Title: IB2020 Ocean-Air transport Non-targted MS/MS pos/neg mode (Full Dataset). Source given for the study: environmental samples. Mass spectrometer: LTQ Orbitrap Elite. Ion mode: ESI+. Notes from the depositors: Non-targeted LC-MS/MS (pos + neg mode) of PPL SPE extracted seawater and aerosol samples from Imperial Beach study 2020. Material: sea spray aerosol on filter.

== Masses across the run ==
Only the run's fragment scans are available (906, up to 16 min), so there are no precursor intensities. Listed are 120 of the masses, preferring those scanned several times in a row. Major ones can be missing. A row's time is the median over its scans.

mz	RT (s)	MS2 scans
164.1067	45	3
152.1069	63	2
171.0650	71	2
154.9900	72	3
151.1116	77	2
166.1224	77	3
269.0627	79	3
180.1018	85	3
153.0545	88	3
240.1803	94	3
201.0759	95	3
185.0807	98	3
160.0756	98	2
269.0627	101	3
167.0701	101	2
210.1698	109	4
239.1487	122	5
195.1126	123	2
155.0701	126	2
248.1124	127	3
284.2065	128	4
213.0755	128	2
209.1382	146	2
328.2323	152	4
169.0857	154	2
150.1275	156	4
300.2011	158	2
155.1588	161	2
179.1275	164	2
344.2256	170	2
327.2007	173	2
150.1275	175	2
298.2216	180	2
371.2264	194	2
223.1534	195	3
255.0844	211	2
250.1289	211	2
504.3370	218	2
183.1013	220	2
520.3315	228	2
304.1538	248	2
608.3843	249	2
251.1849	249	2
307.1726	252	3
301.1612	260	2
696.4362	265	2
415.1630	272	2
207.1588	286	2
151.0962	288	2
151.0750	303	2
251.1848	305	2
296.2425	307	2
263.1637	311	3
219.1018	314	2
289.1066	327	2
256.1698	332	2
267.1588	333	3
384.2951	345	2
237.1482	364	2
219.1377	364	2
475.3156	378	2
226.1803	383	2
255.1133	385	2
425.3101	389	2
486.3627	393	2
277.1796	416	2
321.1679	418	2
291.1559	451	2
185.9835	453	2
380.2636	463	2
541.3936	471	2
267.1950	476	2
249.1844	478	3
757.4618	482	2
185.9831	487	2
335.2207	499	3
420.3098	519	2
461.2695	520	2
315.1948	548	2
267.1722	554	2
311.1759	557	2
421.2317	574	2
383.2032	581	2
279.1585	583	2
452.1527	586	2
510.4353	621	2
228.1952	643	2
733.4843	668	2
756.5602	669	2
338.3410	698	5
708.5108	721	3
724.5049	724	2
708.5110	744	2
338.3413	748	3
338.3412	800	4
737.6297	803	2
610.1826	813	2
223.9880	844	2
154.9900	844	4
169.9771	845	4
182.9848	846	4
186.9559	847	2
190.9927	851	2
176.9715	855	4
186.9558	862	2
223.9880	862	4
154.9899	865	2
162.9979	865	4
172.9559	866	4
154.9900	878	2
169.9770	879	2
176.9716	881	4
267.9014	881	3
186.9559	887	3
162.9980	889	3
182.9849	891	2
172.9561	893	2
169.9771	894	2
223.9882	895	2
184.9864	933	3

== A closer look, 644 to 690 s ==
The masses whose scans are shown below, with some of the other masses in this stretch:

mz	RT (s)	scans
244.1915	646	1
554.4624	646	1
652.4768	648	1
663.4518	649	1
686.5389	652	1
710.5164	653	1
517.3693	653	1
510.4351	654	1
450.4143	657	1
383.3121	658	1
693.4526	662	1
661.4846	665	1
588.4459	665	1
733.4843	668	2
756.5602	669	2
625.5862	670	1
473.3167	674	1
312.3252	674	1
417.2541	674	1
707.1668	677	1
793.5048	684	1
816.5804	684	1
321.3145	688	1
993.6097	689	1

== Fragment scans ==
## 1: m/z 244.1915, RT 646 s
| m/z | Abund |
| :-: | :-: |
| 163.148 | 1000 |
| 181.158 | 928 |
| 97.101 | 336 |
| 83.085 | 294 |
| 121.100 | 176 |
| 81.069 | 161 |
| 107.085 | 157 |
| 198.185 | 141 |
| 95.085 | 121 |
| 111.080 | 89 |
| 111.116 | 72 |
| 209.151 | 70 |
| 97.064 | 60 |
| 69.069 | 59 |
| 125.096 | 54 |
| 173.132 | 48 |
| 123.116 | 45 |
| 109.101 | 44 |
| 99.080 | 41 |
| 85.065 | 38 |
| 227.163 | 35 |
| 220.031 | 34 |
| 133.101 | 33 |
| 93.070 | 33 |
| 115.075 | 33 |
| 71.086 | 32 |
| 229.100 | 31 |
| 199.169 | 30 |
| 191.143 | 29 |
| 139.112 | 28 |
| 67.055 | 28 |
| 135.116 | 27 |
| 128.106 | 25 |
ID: Neutral losses: CH2O2 to 198.185. By mass alone: 125.096 C8H13O+, 111.116 C8H15+, 111.080 C7H11O+, 97.101 C7H13+, 97.064 C6H9O+, 95.085 C7H11+, 83.085 C6H11+, 81.069 C6H9+, 69.069 C5H9+.

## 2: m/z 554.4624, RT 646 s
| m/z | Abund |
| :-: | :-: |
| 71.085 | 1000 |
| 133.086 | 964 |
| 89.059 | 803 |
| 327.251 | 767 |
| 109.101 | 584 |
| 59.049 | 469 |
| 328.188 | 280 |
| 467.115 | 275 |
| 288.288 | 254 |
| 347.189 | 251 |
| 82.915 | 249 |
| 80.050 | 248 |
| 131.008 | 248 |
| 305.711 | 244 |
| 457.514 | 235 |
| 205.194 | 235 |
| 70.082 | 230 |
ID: Ion C29H64NO8+, likely [M+NH4]+ of C29H60O8; structure open. Class: Organooxygen compounds. This scan alone may not settle the call.
Chance of each structure for C29H60O8 [M+NH4]+: CCCCCCCCOCC(C)OCC(C)OCC(C)OCC(C)OCC(C)OCC(C)OCC(C)O (in silico) 11%; CCCCCCCCCCCCCCCOCCOCCOCCOCCOCCOCCOCCO 5%; CCCCCCCCCCCCOCC(C)OCC(C)OCC(C)OCCOCCOCCOCCO 4%; CCCCCCCCCCCOCC(C)OCC(C)OCC(C)OCC(C)OCCOCCOCCO (in silico) 3%; something else 77%
Assigned peaks: 205.194: C15H25+; 109.101: C8H13+; 71.085: C5H11+; 59.049: C3H7O+

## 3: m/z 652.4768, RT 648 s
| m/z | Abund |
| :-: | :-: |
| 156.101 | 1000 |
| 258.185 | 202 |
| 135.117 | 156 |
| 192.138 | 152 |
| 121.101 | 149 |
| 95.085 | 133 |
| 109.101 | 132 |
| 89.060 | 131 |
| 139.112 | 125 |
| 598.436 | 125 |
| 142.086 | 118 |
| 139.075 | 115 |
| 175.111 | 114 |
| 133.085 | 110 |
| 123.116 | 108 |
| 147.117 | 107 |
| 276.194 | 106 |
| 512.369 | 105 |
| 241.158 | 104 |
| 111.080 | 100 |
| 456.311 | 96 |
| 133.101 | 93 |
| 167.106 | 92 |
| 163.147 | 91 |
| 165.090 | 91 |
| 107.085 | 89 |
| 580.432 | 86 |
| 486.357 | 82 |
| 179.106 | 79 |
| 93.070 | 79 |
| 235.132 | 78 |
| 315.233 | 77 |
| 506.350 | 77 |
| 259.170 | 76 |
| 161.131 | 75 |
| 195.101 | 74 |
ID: Best ion formula, uncertain: C37H66NO8+. This scan alone may not settle the call.
Assigned peaks: 512.369: C29H52O7+•; 258.185: C17H24NO+; 241.158: C17H21O+; 235.132: C14H19O3+; 195.101: C11H15O3+; 192.138: C12H18NO+; 179.106: C11H15O2+; 175.111: C12H15O+; 167.106: C10H15O2+; 165.090: C10H13O2+; 163.147: C12H19+; 161.131: C12H17+; 156.101: C8H14NO2+; 147.117: C11H15+; 142.086: C7H12NO2+; 139.112: C9H15O+; 139.075: C8H11O2+; 135.117: C10H15+; 133.101: C10H13+; 123.116: C9H15+; 121.101: C9H13+; 111.080: C7H11O+; 109.101: C8H13+; 107.085: C8H11+; 95.085: C7H11+; 93.070: C7H9+

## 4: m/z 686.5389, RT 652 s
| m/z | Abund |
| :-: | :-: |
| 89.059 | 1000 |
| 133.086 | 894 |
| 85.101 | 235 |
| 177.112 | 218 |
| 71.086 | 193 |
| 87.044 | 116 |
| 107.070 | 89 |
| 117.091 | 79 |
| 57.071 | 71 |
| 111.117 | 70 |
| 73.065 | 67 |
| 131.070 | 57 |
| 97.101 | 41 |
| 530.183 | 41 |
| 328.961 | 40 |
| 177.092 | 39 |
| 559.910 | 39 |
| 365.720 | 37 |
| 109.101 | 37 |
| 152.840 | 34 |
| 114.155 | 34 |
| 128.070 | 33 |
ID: Tentatively CCCCCCCCCCCCCCCOCCOCCOCCOCCOCCOCCOCCOCCOCCOCCO or a related isomer (C35H72O11, [M+NH4]+). Class: Organooxygen compounds.
Chance of each structure for C35H72O11 [M+NH4]+: CCCCCCCCCCCCCCCOCCOCCOCCOCCOCCOCCOCCOCCOCCOCCO 40%; something else 60%
Assigned peaks: 177.112: C8H17O4+; 133.086: C6H13O3+; 131.070: C6H11O3+; 117.091: C6H13O2+; 111.117: C8H15+; 107.070: C4H11O3+; 97.101: C7H13+; 89.059: C4H9O2+; 87.044: C4H7O2+; 85.101: C6H13+; 73.065: C4H9O+; 71.086: C5H11+

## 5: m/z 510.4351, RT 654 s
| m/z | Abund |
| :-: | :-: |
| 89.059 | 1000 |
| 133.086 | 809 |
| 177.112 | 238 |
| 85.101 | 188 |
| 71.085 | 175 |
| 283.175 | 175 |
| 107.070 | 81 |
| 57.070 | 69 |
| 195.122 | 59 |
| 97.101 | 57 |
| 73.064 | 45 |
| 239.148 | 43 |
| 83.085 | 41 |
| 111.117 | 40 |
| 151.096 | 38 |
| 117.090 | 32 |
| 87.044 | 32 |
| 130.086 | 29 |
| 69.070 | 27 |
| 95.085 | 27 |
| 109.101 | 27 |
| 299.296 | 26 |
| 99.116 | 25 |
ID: Tentatively CCCCCCCCCCCCCCCOCCOCCOCCOCCOCCOCCO or a related isomer (C27H56O7, [M+NH4]+).
Assigned peaks: 283.175: C12H27O7+; 239.148: C10H23O6+; 195.122: C8H19O5+; 107.070: C4H11O3+; 97.101: C7H13+; 85.101: C6H13+; 83.085: C6H11+; 73.064: C4H9O+; 71.085: C5H11+; 57.070: C4H9+

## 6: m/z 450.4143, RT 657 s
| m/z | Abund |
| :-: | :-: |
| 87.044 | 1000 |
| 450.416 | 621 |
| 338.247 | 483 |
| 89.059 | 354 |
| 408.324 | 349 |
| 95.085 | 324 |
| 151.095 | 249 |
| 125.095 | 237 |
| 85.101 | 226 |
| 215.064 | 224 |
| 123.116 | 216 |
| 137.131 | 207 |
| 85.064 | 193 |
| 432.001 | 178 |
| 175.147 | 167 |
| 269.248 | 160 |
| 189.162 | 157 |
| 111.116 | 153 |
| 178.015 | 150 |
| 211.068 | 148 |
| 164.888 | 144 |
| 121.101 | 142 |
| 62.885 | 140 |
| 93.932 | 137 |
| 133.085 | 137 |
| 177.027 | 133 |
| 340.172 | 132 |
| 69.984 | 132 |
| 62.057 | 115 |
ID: Best ion formula, uncertain: C25H56NO5+. This ion alone may not settle the call.
Assigned peaks: 450.416: precursor; 175.147: C13H19+; 151.095: C6H15O4+; 125.095: C8H13O+; 123.116: C9H15+; 121.101: C9H13+; 111.116: C8H15+; 95.085: C7H11+; 87.044: C4H7O2+; 85.101: C6H13+; 85.064: C5H9O+

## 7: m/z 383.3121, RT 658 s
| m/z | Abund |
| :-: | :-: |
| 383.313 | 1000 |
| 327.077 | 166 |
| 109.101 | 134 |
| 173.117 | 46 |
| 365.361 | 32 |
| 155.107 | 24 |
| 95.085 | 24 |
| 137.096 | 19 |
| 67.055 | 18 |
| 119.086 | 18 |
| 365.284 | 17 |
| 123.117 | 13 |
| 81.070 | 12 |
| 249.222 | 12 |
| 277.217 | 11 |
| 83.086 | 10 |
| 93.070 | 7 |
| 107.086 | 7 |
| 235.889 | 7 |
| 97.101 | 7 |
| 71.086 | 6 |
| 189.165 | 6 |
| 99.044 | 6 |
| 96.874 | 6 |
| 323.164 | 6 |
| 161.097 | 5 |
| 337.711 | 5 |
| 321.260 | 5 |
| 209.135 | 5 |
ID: The ion is C21H44NaO4+. Class: Organooxygen compounds. This ion alone may not settle the call.
Assigned peaks: 383.313: precursor; 173.117: C9H17O3+; 155.107: C9H15O2+; 137.096: C9H13O+; 123.117: C9H15+; 119.086: C9H11+; 109.101: C8H13+; 107.086: C8H11+; 95.085: C7H11+; 93.070: C7H9+; 83.086: C6H11+; 81.070: C6H9+; 67.055: C5H7+

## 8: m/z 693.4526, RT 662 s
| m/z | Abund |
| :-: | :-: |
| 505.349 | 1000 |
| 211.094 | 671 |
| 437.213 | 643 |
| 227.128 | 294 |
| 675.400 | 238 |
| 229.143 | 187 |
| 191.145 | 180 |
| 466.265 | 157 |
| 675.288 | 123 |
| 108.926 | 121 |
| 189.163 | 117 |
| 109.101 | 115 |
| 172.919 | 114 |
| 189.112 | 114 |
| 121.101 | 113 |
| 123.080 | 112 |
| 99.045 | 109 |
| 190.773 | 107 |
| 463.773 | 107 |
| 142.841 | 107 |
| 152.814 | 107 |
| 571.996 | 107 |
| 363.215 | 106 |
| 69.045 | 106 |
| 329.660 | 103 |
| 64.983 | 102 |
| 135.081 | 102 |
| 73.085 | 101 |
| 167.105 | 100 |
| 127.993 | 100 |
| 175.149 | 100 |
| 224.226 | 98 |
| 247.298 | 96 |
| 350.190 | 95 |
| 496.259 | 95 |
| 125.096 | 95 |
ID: Best ion formula, uncertain: C37H66NaO10+.
Assigned peaks: 505.349: C28H50NaO6+; 437.213: C21H34NaO8+; 229.143: C12H21O4+; 211.094: C9H16NaO4+; 189.163: C14H21+; 189.112: C9H17O4+; 167.105: C10H15O2+; 135.081: C9H11O+; 125.096: C8H13O+; 123.080: C8H11O+; 121.101: C9H13+; 109.101: C8H13+; 99.045: C5H7O2+

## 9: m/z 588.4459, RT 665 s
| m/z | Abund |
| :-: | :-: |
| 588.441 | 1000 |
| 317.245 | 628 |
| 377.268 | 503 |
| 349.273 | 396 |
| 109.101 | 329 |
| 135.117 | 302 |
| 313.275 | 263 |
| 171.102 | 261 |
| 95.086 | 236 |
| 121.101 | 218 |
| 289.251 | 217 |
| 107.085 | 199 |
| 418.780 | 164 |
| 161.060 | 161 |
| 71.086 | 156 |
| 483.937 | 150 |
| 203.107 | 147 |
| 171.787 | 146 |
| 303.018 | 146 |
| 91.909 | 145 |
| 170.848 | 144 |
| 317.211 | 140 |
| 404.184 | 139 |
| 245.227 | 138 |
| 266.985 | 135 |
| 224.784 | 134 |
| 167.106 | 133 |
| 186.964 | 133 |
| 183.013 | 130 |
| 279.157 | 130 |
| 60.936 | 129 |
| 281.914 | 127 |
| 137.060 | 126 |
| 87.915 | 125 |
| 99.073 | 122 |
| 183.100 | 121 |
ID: By mass alone: 167.106 C10H15O2+, 137.060 C8H9O2+, 135.117 C10H15+, 121.101 C9H13+, 107.085 C8H11+, 95.086 C7H11+.

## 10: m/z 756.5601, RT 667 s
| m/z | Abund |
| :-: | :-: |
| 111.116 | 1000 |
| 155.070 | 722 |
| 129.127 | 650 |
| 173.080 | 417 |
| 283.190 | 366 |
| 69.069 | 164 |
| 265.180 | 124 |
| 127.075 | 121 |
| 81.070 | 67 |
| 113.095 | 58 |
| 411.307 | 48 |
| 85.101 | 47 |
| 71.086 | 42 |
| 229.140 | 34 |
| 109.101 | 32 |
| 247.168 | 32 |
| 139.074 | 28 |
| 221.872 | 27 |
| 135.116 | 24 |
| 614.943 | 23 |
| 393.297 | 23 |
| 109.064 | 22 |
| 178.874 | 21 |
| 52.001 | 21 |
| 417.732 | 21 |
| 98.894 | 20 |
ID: Best ion formula, uncertain: C42H78NO10+.
Assigned peaks: 283.190: C16H27O4+; 173.080: C8H13O4+; 155.070: C8H11O3+; 129.127: C8H17O+; 127.075: C7H11O2+; 113.095: C7H13O+; 111.116: C8H15+; 85.101: C6H13+; 81.070: C6H9+; 71.086: C5H11+; 69.069: C5H9+

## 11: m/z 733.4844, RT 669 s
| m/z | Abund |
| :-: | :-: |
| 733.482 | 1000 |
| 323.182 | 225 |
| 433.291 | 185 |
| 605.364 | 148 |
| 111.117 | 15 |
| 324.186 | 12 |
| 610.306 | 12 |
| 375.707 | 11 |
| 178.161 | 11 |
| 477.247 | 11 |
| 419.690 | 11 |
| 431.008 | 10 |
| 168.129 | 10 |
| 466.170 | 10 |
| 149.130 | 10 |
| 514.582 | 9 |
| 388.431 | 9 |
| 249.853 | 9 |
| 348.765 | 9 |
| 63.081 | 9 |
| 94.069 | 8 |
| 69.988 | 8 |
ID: Ion C40H70NaO10+, likely [M+Na]+ of C40H70O10; structure open.
Assigned peaks: 733.482: precursor; 605.364: C32H54NaO9+; 433.291: C24H42NaO5+; 323.182: C16H28NaO5+; 111.117: C8H15+

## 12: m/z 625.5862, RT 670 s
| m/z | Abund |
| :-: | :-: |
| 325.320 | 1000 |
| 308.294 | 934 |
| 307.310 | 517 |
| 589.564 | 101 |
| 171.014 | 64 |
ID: The ion is C38H77N2O4+.
Assigned peaks: 589.564: C38H73N2O2+ (2 H2O lost); 325.320: C20H41N2O+; 308.294: C20H38NO+; 307.310: C20H39N2+

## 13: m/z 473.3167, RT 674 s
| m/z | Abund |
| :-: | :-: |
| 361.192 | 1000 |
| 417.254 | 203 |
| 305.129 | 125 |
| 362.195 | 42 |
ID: Best ion formula, uncertain: C29H46O3P+.
Assigned peaks: 417.254: C25H38O3P+ (C4H8 lost); 361.192: C21H30O3P+; 305.129: C17H22O3P+

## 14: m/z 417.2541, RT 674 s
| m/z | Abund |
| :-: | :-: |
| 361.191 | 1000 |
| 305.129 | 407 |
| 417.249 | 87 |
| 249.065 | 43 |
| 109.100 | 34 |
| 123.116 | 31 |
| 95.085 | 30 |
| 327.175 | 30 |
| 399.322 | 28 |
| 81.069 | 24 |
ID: Ion C25H38O3P+, likely [M+H]+ of C25H37O3P; structure open.
Chance of each structure for C25H37O3P [M+H]+: CC(C)(C)c1ccc(OP(C)(=O)Oc2ccc(C(C)(C)C)cc2C(C)(C)C)cc1 (in silico) 8%; Cc1ccc(OP(O)Oc2ccc(C(C)(C)C)cc2C(C)(C)C)c(C(C)(C)C)c1 5%; Cc1cc(C(C)(C)C)ccc1OP(O)Oc1ccc(C(C)(C)C)cc1C(C)(C)C 4%; something else 83%
Assigned peaks: 361.191: C21H30O3P+ (C4H8 lost); 305.129: C17H22O3P+

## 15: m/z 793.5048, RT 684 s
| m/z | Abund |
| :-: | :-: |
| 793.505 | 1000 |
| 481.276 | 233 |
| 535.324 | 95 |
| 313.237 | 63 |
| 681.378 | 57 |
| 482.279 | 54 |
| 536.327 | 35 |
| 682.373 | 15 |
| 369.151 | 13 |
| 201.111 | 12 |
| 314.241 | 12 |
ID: Best ion formula, uncertain: C42H74NaO12+.
Chance of each structure for C42H74O12 [M+Na]+: CCCCC(CC)COC(=O)CCCCC(=O)OCC(C)COC(=O)CCCCC(=O)OCC(C)COC(=O)CCCCC(=O)OCC(CC)CCCC (in silico) 11%; something else 89%
Assigned peaks: 793.505: precursor; 681.378: C34H58NaO12+; 481.276: C24H42NaO8+; 369.151: C16H26NaO8+; 313.237: C18H33O4+; 201.111: C10H17O4+

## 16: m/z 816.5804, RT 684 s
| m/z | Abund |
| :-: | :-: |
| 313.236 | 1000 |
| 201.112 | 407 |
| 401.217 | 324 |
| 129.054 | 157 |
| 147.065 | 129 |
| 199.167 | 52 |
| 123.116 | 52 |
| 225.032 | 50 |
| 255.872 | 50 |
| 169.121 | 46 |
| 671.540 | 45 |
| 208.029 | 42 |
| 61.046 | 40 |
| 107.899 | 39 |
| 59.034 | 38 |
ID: By mass alone: 147.065 C6H11O4+, 123.116 C9H15+.

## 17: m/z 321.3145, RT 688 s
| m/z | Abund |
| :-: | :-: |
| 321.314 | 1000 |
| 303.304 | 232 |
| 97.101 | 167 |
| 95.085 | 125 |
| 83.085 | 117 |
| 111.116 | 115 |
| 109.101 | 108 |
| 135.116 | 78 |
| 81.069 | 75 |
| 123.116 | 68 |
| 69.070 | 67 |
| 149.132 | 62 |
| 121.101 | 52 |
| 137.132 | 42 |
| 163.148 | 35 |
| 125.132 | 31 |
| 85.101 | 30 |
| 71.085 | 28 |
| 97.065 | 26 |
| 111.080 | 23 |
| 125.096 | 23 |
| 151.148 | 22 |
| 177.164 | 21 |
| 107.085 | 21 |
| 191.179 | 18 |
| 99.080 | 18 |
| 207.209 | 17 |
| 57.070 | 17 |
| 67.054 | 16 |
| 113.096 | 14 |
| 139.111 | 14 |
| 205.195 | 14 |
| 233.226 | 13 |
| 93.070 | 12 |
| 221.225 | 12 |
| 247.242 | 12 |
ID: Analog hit: FA 18:1 | [M+H-H2O]+ | delta +56.0626 | +C4H8. Ion formula C22H41O+. Likely change: C4H8 more (longer chain).
Assigned peaks: 321.314: precursor; 303.304: C22H39+ (H2O lost); 247.242: C18H31+ (C4H10O lost); 233.226: C17H29+ (C5H12O lost); 221.225: C16H29+; 207.209: C15H27+; 205.195: C15H25+; 191.179: C14H23+; 177.164: C13H21+; 163.148: C12H19+; 151.148: C11H19+; 149.132: C11H17+; 139.111: C9H15O+; 137.132: C10H17+; 135.116: C10H15+; 125.132: C9H17+; 125.096: C8H13O+; 123.116: C9H15+; 121.101: C9H13+; 113.096: C7H13O+; 111.116: C8H15+; 111.080: C7H11O+; 109.101: C8H13+; 107.085: C8H11+; 99.080: C6H11O+; 97.101: C7H13+; 97.065: C6H9O+; 95.085: C7H11+; 93.070: C7H9+; 85.101: C6H13+; 83.085: C6H11+; 81.069: C6H9+; 71.085: C5H11+; 69.070: C5H9+; 67.054: C5H7+; 57.070: C4H9+

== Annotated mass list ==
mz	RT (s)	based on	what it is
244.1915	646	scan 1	unknown
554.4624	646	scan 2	probably C29H60O8 [M+NH4]+
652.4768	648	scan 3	tentatively C37H66NO8+
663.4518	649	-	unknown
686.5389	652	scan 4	tentatively CCCCCCCCCCCCCCCOCCOCCOCCOCCOCCOCCOCCOCCOCCOCCO or an isomer, C35H72O11 [M+NH4]+, usually a lab contaminant
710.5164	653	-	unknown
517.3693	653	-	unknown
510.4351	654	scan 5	tentatively CCCCCCCCCCCCCCCOCCOCCOCCOCCOCCOCCO or an isomer, C27H56O7 [M+NH4]+, usually a lab contaminant
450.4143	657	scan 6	tentatively C25H56NO5+
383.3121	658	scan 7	probably C21H44NaO4+
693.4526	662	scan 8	tentatively C37H66NaO10+
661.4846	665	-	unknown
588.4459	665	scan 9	unknown
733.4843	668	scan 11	probably C40H70O10 [M+Na]+
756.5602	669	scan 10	tentatively C42H78NO10+
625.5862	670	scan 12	C38H77N2O4+
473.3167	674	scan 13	tentatively C29H46O3P+
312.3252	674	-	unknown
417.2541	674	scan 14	probably C25H37O3P [M+H]+
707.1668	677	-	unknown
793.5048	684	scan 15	tentatively C42H74NaO12+
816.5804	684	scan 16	unknown
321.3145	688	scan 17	C22H41O+
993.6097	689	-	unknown